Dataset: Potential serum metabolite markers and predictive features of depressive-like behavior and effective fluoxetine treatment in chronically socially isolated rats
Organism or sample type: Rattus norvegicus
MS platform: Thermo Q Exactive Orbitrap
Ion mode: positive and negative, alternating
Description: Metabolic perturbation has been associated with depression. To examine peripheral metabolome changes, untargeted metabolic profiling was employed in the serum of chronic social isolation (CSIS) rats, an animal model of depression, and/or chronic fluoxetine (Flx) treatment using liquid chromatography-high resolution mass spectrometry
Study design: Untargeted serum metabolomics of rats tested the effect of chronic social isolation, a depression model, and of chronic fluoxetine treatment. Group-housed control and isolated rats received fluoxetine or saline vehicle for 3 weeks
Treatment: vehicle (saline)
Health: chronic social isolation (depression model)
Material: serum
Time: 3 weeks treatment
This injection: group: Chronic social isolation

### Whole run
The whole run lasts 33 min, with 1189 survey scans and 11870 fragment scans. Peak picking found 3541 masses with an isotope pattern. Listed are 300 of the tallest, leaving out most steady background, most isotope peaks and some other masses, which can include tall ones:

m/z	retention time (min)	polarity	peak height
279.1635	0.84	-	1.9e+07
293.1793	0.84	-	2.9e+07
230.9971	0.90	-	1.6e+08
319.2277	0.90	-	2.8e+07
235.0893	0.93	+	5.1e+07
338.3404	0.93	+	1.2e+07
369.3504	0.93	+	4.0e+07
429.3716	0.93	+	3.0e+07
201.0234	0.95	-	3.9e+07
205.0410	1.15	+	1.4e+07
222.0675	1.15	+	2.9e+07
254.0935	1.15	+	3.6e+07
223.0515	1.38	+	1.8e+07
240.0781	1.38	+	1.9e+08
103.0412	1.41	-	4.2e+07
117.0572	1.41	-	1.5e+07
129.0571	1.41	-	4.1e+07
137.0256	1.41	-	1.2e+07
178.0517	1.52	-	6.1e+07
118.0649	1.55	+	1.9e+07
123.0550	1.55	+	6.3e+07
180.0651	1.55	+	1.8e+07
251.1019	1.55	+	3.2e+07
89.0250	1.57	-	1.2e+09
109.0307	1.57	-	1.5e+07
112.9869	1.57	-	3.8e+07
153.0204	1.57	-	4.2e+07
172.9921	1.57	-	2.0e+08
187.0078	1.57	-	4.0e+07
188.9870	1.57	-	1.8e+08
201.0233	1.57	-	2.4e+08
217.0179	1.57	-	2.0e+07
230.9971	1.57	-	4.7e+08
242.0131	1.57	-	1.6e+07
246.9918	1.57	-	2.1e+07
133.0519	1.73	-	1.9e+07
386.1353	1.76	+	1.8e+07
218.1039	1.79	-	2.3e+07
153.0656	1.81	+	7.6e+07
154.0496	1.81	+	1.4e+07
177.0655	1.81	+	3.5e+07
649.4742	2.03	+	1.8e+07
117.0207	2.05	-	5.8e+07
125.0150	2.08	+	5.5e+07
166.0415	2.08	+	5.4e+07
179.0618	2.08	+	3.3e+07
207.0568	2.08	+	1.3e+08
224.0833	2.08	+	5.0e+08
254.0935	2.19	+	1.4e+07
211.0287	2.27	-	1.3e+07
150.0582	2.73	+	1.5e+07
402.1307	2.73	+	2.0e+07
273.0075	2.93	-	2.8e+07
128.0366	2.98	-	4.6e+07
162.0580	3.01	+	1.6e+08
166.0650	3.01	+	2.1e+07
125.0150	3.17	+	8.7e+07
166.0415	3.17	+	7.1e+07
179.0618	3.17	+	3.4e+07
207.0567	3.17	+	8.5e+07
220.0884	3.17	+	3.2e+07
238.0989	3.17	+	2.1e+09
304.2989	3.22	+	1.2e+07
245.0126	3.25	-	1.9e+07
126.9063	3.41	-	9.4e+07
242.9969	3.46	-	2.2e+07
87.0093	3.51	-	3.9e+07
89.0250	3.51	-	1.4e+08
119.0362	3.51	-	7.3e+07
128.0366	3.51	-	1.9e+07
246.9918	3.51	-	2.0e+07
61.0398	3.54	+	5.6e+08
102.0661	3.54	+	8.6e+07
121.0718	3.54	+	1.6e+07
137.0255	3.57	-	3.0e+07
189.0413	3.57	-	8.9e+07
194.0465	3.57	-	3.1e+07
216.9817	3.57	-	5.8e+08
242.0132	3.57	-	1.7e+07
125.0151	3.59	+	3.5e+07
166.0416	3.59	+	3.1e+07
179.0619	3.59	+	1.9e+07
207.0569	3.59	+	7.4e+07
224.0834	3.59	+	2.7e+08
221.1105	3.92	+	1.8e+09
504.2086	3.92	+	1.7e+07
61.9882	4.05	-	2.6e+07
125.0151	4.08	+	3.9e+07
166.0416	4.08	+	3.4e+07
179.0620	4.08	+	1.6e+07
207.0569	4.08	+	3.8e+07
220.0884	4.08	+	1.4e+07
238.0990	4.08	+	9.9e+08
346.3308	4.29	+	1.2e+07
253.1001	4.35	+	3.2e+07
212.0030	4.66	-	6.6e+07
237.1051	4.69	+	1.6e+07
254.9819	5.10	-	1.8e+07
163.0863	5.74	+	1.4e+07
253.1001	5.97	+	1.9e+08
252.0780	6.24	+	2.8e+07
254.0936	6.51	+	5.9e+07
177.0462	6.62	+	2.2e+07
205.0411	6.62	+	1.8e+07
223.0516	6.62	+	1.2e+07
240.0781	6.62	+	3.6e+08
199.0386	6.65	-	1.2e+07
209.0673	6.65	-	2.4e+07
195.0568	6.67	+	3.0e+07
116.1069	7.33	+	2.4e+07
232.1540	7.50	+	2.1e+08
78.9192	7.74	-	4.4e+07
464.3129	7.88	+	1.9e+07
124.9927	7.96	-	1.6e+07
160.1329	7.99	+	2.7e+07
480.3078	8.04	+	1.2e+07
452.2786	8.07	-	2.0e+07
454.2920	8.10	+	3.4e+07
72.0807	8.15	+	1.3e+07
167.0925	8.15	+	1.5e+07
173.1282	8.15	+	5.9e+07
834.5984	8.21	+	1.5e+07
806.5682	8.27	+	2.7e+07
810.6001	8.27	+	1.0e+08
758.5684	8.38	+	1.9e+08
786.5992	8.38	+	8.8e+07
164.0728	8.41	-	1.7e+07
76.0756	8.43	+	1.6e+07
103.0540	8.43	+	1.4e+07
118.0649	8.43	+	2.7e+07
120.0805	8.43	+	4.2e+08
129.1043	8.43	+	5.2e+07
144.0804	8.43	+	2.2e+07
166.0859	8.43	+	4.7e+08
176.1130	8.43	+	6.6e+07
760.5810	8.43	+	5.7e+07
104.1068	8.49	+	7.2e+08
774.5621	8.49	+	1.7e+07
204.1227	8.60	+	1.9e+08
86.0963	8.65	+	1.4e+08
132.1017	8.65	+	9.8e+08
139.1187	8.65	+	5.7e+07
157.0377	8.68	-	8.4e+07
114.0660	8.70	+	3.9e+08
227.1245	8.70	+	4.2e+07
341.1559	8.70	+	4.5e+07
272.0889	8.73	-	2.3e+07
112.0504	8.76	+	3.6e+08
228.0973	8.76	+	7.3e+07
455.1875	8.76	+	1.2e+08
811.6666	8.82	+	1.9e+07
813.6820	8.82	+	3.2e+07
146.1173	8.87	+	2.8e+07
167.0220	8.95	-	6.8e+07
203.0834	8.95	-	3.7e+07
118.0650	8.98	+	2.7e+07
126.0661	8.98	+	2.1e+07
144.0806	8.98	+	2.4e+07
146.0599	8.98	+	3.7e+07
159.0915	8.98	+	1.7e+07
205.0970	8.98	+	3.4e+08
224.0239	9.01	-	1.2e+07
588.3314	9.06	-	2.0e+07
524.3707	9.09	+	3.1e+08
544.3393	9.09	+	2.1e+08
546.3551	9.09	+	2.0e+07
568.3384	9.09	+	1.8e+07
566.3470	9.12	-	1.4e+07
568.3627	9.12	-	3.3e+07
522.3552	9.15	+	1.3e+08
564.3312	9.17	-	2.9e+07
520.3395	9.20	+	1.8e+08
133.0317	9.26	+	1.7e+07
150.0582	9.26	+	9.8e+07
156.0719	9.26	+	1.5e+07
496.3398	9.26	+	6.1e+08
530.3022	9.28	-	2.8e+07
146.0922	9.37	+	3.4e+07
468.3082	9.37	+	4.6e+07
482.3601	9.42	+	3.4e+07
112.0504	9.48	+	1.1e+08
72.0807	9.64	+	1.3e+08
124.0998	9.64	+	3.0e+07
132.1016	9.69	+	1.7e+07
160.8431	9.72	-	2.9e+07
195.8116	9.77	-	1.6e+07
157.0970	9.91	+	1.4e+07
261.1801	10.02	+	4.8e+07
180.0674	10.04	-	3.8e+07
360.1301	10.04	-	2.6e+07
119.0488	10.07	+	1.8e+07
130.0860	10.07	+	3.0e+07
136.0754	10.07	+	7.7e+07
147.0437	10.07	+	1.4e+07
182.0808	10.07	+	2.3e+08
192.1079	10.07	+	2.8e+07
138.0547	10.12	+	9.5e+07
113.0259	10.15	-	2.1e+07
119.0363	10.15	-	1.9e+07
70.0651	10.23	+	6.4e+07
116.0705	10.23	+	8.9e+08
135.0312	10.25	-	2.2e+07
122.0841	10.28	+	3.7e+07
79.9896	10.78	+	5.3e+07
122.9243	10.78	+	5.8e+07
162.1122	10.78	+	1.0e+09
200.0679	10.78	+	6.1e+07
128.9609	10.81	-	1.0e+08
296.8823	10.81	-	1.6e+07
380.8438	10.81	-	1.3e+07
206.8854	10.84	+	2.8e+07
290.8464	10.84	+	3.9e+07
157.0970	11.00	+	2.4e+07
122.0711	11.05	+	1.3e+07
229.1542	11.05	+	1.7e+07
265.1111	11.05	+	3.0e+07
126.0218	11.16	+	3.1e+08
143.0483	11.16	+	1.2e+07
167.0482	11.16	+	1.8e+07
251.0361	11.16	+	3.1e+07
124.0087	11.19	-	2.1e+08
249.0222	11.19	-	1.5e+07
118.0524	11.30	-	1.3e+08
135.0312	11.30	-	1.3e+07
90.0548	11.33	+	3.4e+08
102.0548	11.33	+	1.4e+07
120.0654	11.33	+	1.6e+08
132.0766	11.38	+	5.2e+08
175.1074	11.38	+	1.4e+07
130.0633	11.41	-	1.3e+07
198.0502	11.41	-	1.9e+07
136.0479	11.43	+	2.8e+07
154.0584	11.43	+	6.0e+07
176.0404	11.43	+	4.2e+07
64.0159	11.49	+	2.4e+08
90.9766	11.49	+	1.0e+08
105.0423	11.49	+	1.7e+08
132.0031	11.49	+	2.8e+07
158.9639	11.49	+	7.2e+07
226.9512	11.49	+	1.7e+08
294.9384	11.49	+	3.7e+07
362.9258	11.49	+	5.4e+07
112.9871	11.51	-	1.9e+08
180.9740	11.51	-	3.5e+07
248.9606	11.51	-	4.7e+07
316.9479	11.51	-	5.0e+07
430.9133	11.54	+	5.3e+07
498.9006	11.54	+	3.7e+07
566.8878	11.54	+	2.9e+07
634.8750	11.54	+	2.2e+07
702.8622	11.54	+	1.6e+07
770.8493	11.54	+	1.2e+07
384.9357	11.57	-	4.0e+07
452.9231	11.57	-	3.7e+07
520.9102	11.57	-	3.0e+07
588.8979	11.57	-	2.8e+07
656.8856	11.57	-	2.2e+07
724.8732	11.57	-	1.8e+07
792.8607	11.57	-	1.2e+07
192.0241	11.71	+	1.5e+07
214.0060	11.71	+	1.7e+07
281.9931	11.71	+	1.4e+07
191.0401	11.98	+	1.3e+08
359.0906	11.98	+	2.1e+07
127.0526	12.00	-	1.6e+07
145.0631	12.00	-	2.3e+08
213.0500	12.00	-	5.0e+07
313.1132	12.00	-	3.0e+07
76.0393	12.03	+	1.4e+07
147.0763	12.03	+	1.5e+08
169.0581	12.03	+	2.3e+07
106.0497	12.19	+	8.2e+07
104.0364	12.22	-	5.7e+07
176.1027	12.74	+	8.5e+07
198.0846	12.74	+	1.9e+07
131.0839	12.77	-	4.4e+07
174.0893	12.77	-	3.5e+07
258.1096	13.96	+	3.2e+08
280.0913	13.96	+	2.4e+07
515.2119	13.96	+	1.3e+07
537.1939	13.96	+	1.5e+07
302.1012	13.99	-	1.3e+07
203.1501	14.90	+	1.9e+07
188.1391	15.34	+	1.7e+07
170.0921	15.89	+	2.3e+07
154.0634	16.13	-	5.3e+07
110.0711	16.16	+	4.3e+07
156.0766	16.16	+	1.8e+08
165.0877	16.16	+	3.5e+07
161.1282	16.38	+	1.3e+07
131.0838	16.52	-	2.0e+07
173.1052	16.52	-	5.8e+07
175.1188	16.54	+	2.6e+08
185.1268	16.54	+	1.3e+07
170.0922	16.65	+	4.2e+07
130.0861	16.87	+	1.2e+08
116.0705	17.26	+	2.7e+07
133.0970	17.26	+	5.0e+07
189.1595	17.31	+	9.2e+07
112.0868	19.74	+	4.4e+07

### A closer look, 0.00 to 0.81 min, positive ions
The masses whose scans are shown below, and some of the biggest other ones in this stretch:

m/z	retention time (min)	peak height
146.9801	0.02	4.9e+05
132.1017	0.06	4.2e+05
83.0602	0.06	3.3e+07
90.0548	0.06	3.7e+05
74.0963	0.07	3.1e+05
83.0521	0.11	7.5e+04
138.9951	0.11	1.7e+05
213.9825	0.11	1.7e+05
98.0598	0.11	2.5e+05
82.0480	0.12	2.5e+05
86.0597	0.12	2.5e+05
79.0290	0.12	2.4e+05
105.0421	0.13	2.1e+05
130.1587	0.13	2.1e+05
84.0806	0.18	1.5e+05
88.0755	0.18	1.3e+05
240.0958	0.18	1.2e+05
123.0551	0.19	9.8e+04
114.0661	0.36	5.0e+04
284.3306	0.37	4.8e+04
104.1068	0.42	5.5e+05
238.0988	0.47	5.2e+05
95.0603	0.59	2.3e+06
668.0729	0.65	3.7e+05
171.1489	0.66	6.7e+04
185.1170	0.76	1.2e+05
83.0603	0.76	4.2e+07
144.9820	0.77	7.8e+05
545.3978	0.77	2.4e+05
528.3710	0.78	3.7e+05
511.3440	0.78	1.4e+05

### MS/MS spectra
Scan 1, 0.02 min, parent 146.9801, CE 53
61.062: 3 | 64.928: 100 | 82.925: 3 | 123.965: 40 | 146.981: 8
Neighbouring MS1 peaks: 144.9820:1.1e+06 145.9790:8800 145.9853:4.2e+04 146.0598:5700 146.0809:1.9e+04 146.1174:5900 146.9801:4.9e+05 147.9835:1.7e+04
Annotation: Reads as inorganic or metal-containing ion.

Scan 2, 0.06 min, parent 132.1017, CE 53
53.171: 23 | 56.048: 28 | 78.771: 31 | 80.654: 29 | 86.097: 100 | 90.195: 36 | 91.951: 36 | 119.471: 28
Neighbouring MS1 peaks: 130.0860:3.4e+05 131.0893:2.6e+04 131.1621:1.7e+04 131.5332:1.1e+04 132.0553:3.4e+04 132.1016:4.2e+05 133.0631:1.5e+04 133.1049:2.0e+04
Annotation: Ion C6H14NO2+, likely [M+H]+ of C6H13NO2; structure open. Much of the strong signal is not assigned to this ion.

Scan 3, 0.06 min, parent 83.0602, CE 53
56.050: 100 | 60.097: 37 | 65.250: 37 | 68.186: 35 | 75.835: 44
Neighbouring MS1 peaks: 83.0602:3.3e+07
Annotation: Ion formula C4H7N2+; adduct and structure open. A better scan would help confirm this. Much of the strong signal is not assigned to this ion.

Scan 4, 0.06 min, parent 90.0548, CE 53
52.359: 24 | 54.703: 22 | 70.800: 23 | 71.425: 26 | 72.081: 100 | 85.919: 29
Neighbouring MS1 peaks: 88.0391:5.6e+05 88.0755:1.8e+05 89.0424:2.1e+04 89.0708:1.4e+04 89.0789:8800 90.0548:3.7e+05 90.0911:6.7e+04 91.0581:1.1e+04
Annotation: Ion formula C3H8NO2+; adduct and structure open. A better scan would help confirm this. Much of the strong signal is not assigned to this ion.

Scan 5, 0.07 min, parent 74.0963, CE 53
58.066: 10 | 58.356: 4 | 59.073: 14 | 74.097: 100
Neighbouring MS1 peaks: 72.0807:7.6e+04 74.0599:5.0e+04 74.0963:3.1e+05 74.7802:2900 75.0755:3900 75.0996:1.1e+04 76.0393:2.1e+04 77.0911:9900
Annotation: Ion formula C4H12N+; adduct and structure open. Class: Organonitrogen compounds.
Peak formulas, by exact mass: 74.097: C4H12N+ (precursor) | 58.066: C3H8N+

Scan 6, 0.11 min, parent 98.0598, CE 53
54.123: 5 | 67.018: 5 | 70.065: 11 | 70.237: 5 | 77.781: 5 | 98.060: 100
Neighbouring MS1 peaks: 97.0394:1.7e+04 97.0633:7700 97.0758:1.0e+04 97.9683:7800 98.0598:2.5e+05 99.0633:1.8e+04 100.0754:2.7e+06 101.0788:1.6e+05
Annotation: Ion formula C5H8NO+; adduct and structure open. A better scan would help confirm this.
Peak formulas, by exact mass: 98.060: C5H8NO+ (precursor) | 70.065: C4H8N+ | 67.018: C4H3O+
Chance of each structure: Proline, O=C(O)C1CCCN1 as [M+H-H2O]+: 0.11 | 5-methyl-2,3-dihydropyrrol-4-one, CC1=NCCC1=O as [M+H]+: 0.04 | other: 0.85

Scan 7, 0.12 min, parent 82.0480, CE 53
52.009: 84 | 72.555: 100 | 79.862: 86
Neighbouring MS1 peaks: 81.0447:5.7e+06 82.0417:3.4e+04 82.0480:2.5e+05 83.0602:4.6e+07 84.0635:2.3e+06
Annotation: Ion formula C4H5N2+; adduct and structure open. The selected precursor is its M+1 isotope peak.

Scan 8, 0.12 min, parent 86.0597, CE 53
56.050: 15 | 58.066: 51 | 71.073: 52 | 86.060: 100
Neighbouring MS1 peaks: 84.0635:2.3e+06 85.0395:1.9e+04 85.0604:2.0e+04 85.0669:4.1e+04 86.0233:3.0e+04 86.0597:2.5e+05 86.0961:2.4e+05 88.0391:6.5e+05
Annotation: Ion C4H8NO+, likely [M+H]+ of C4H7NO; structure open. The spectrum may be mixed.
Peak formulas, by exact mass: 86.060: C4H8NO+ (precursor) | 58.066: C3H8N+ | 56.050: C3H6N+
Chance of each structure for C4H7NO [M+H]+: 2-Pyrrolidinone, OC1=NCCC1: 0.13 | 1-(aziridin-1-yl)ethanone, CC(=O)N1CC1: 0.04 | other: 0.83

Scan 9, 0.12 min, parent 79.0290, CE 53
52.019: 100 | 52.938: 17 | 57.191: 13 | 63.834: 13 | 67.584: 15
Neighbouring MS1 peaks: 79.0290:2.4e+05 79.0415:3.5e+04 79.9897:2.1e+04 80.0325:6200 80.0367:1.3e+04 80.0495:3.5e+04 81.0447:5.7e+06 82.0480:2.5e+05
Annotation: Ion C4H3N2+, likely [M+H]+ of C4H2N2; structure open. A better scan would help confirm this.
Peak formulas, by exact mass: 52.019: C3H2N+

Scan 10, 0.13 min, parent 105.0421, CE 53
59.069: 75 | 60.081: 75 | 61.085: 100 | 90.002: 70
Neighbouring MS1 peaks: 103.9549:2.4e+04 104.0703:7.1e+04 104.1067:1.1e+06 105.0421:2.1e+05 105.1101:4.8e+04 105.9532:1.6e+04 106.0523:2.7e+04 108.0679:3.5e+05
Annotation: Ion formula C4H6N2Na+; adduct and structure open. This ion alone may not settle the call. Much of the strong signal is not assigned to this ion.

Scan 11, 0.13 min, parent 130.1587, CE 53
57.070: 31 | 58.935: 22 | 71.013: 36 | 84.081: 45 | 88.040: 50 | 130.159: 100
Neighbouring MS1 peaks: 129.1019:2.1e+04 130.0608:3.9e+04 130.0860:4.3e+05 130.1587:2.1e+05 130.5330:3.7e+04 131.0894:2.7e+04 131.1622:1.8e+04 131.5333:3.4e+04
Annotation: Ion formula probably C8H20N+. Much of the strong signal is not assigned to this ion. The spectrum may be mixed.

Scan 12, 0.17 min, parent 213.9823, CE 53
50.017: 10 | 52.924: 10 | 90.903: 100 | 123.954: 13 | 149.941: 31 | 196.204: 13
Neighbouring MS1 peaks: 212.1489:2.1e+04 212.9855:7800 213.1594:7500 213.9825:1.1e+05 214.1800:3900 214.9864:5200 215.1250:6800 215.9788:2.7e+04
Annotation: Reads as inorganic or metal-containing ion.

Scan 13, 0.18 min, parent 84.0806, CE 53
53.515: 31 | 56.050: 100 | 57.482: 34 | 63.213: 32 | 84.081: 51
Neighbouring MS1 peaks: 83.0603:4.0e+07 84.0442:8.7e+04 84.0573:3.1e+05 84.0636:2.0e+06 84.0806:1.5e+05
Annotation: Ion formula C5H10N+; adduct and structure open. A better scan would help confirm this. The spectrum may be mixed.
Peak formulas, by exact mass: 84.081: C5H10N+ (precursor) | 56.050: C3H6N+

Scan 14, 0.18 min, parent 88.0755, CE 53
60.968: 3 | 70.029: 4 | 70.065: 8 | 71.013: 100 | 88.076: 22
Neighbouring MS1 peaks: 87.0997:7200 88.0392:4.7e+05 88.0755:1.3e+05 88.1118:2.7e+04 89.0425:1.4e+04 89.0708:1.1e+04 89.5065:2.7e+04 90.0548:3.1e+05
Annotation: Ion formula probably C4H10NO+. Much of the strong signal is not assigned to this ion. The spectrum may be mixed.

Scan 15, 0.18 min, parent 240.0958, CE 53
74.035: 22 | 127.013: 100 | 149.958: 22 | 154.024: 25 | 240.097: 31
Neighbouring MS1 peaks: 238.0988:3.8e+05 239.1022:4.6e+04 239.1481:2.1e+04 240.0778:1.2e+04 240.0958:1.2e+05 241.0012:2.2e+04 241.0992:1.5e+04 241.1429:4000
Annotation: Ion formula C13H17ClNO+; adduct and structure open. The selected precursor is its M+2 isotope peak.

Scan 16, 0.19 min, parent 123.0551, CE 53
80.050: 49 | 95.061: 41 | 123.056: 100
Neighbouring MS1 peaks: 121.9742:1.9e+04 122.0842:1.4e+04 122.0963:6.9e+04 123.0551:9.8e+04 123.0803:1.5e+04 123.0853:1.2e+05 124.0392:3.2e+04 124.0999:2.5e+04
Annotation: Ion formula C6H7N2O+; adduct and structure open. A better scan would help confirm this. The spectrum may be mixed.
Peak formulas, by exact mass: 123.056: C6H7N2O+ (precursor) | 95.061: C5H7N2+ | 80.050: C5H6N+
Chance of each structure for C6H6N2O [M+H]+: Isonicotinamide, NC(=O)c1ccncc1: 0.07 | 3a,6a-dihydro-1H-pyrrolo[3,4-b]pyrrol-4-one, O=C1N=CC2NC=CC12: 0.06 | Nicotinamide, NC(=O)c1cccnc1: 0.04 | other: 0.83

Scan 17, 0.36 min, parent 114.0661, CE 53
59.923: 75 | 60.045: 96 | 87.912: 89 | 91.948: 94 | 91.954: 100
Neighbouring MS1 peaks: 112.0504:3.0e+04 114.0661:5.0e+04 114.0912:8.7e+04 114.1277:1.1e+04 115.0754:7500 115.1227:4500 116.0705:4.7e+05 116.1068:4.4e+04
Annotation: Ion formula probably C4H8N3O+. Much of the strong signal is not assigned to this ion. The spectrum may be mixed.

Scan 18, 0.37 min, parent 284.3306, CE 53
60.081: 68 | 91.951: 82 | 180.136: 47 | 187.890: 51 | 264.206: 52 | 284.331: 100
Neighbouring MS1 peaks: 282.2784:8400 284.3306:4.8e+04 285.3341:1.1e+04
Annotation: Ion formula probably C19H42N+. Much of the strong signal is not assigned to this ion.

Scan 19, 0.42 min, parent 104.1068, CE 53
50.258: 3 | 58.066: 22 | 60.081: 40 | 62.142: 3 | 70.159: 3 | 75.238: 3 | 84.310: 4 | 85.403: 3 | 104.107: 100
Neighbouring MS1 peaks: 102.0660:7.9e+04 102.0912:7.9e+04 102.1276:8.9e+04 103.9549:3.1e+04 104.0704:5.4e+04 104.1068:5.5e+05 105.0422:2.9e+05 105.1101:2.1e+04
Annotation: Tentatively Choline, C[N+](C)(C)CCO or a related isomer (C5H14NO, [M]+).
Peak formulas, by exact mass: 104.107: C5H14NO+ (precursor) | 60.081: C3H10N+ | 58.066: C3H8N+
Chance of each structure for C5H14NO [M]+: Choline, C[N+](C)(C)CCO: 0.47 | other: 0.53

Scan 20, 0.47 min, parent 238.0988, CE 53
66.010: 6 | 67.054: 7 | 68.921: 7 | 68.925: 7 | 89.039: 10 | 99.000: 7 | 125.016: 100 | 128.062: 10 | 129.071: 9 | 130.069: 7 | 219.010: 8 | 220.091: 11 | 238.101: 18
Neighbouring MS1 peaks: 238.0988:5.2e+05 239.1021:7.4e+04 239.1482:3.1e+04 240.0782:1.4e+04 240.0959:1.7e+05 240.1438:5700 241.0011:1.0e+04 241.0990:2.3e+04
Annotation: Likely Ketamine, CNC1(c2ccccc2Cl)CCCCC1=O or a close isomer (C13H16ClNO, [M+H]+).
Peak formulas, by exact mass: 238.101: C13H17ClNO+ (precursor) | 220.091: C13H15ClN+ | 128.062: C10H8+• | 125.016: C7H6Cl+ | 99.000: C5H4Cl+ | 89.039: C7H5+ | 67.054: C5H7+ | 66.010: CH5ClN+
Chance of each structure for C13H16ClNO [M+H]+: Ketamine, CNC1(c2ccccc2Cl)CCCCC1=O: 0.43 | 2-(4-chlorophenyl)-2-(methylamino)cyclohexan-1-one, CNC1(c2ccc(Cl)cc2)CCCCC1=O: 0.04 | other: 0.53

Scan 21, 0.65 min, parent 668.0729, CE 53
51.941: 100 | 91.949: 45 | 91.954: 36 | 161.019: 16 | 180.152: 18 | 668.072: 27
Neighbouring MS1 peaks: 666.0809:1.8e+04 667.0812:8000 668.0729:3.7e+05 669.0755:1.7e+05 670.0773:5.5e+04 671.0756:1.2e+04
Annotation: Reads as inorganic or metal-containing ion.

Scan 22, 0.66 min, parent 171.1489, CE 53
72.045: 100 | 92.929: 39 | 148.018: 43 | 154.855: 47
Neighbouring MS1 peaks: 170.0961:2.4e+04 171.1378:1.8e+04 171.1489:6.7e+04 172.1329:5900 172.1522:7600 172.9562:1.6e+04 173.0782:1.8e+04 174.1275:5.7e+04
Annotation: Ion formula probably C9H19N2O+. Much of the strong signal is not assigned to this ion.

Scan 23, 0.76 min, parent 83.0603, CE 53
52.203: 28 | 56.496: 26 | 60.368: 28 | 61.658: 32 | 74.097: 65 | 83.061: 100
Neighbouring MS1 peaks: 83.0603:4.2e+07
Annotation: Ion formula C4H7N2+; adduct and structure open. A better scan would help confirm this. Much of the strong signal is not assigned to this ion.

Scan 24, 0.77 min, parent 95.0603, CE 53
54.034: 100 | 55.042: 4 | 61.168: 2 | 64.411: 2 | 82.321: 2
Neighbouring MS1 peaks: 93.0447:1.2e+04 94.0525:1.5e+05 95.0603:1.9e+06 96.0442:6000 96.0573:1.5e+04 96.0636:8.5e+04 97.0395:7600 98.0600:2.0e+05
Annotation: Ion formula C5H7N2+; adduct and structure open.
Peak formulas, by exact mass: 54.034: C3H4N+

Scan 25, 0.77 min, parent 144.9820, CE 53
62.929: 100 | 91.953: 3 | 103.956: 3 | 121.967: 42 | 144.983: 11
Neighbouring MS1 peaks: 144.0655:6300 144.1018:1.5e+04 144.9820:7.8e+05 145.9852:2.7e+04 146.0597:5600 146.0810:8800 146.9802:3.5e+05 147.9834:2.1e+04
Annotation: Reads as inorganic or metal-containing ion.

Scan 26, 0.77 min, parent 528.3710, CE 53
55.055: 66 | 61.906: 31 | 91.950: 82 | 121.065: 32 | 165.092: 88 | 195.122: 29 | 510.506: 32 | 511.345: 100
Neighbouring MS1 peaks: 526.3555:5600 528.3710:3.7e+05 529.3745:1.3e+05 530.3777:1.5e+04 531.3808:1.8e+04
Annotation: Ion formula probably C29H54NO5S+.
Peak formulas, by exact mass: 511.345: C29H51O5S+ | 195.122: C12H19S+ | 165.092: C10H13O2+ | 121.065: C8H9O+ | 55.055: C4H7+

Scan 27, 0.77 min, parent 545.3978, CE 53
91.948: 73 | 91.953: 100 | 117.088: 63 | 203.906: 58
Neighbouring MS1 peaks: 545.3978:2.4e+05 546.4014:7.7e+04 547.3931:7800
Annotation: Ion formula probably C29H57N2O5S+. This ion alone may not settle the call. Much of the strong signal is not assigned to this ion.

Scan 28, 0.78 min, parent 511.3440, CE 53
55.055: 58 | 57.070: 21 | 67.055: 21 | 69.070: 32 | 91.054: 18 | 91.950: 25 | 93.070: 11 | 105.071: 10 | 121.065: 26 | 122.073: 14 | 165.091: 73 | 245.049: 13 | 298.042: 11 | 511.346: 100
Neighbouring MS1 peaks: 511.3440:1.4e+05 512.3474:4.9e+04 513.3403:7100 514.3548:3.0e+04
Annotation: Ion formula probably C29H51O5S+. This ion alone may not settle the call.
Peak formulas, by exact mass: 511.346: C29H51O5S+ (precursor) | 245.049: C10H13O5S+ | 165.091: C10H13O2+ | 122.073: C8H10O+• | 121.065: C8H9O+ | 105.071: C8H9+ | 93.070: C7H9+ | 91.054: C7H7+ | 69.070: C5H9+ | 67.055: C5H7+ | 57.070: C4H9+ | 55.055: C4H7+

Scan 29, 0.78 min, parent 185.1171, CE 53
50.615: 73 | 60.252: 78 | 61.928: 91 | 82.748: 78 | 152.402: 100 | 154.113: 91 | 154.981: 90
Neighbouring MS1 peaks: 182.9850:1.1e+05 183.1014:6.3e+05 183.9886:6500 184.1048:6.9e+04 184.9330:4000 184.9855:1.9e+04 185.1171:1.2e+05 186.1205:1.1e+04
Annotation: Ion formula probably C10H17O3+. A better scan would help confirm this. Much of the strong signal is not assigned to this ion.

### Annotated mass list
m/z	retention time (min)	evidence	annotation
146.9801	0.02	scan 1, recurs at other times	probably an inorganic or metal-containing ion (perhaps background, or a peak's tail)
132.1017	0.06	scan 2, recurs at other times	probably C6H13NO2 [M+H]+ (the spectrum may be mixed) (perhaps background, or a peak's tail)
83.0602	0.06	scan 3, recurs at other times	probably C4H7N2+ (the spectrum may be mixed) (perhaps background, or a peak's tail)
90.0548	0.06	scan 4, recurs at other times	probably C3H8NO2+ (the spectrum may be mixed) (perhaps background, or a peak's tail)
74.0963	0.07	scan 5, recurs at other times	C4H12N+ (perhaps background, or a peak's tail)
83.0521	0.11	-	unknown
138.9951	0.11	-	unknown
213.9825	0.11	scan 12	probably an inorganic or metal-containing ion
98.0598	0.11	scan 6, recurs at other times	probably C5H8NO+ (perhaps background, or a peak's tail)
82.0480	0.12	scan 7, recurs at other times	perhaps an isotope peak of C4H5N2+ (perhaps background, or a peak's tail)
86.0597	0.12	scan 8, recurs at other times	probably C4H7NO [M+H]+ (the spectrum may be mixed) (perhaps background, or a peak's tail)
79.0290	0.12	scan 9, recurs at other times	probably C4H2N2 [M+H]+ (perhaps background, or a peak's tail)
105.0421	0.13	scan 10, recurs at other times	probably C4H6N2Na+ (the spectrum may be mixed) (perhaps background, or a peak's tail)
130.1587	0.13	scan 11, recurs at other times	tentatively C8H20N+ (the spectrum may be mixed) (perhaps background, or a peak's tail)
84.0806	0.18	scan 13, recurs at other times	probably C5H10N+ (the spectrum may be mixed) (perhaps background, or a peak's tail)
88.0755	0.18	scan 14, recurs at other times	tentatively C4H10NO+ (the spectrum may be mixed) (perhaps background, or a peak's tail)
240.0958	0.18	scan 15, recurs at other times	perhaps an isotope peak of C13H17ClNO+ (perhaps background, or a peak's tail)
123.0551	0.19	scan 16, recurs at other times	probably C6H7N2O+ (the spectrum may be mixed) (perhaps background, or a peak's tail)
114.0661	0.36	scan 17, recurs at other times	tentatively C4H8N3O+ (the spectrum may be mixed) (perhaps background, or a peak's tail)
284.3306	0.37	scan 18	tentatively C19H42N+ (the spectrum may be mixed)
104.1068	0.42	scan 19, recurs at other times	tentatively Choline or an isomer, C5H14NO [M]+ (perhaps background, or a peak's tail)
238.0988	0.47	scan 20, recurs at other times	likely Ketamine or an isomer, C13H16ClNO [M+H]+ (perhaps background, or a peak's tail)
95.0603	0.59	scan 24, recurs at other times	C5H7N2+ (perhaps background, or a peak's tail)
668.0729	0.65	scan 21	probably an inorganic or metal-containing ion
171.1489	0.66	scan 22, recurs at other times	tentatively C9H19N2O+ (the spectrum may be mixed) (perhaps background, or a peak's tail)
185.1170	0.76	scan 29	tentatively C10H17O3+ (the spectrum may be mixed)
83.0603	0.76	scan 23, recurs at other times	probably C4H7N2+ (the spectrum may be mixed) (perhaps background, or a peak's tail)
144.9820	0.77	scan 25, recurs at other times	probably an inorganic or metal-containing ion (perhaps background, or a peak's tail)
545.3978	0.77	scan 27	tentatively C29H57N2O5S+ (the spectrum may be mixed)
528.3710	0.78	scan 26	tentatively C29H54NO5S+
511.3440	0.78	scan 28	tentatively C29H51O5S+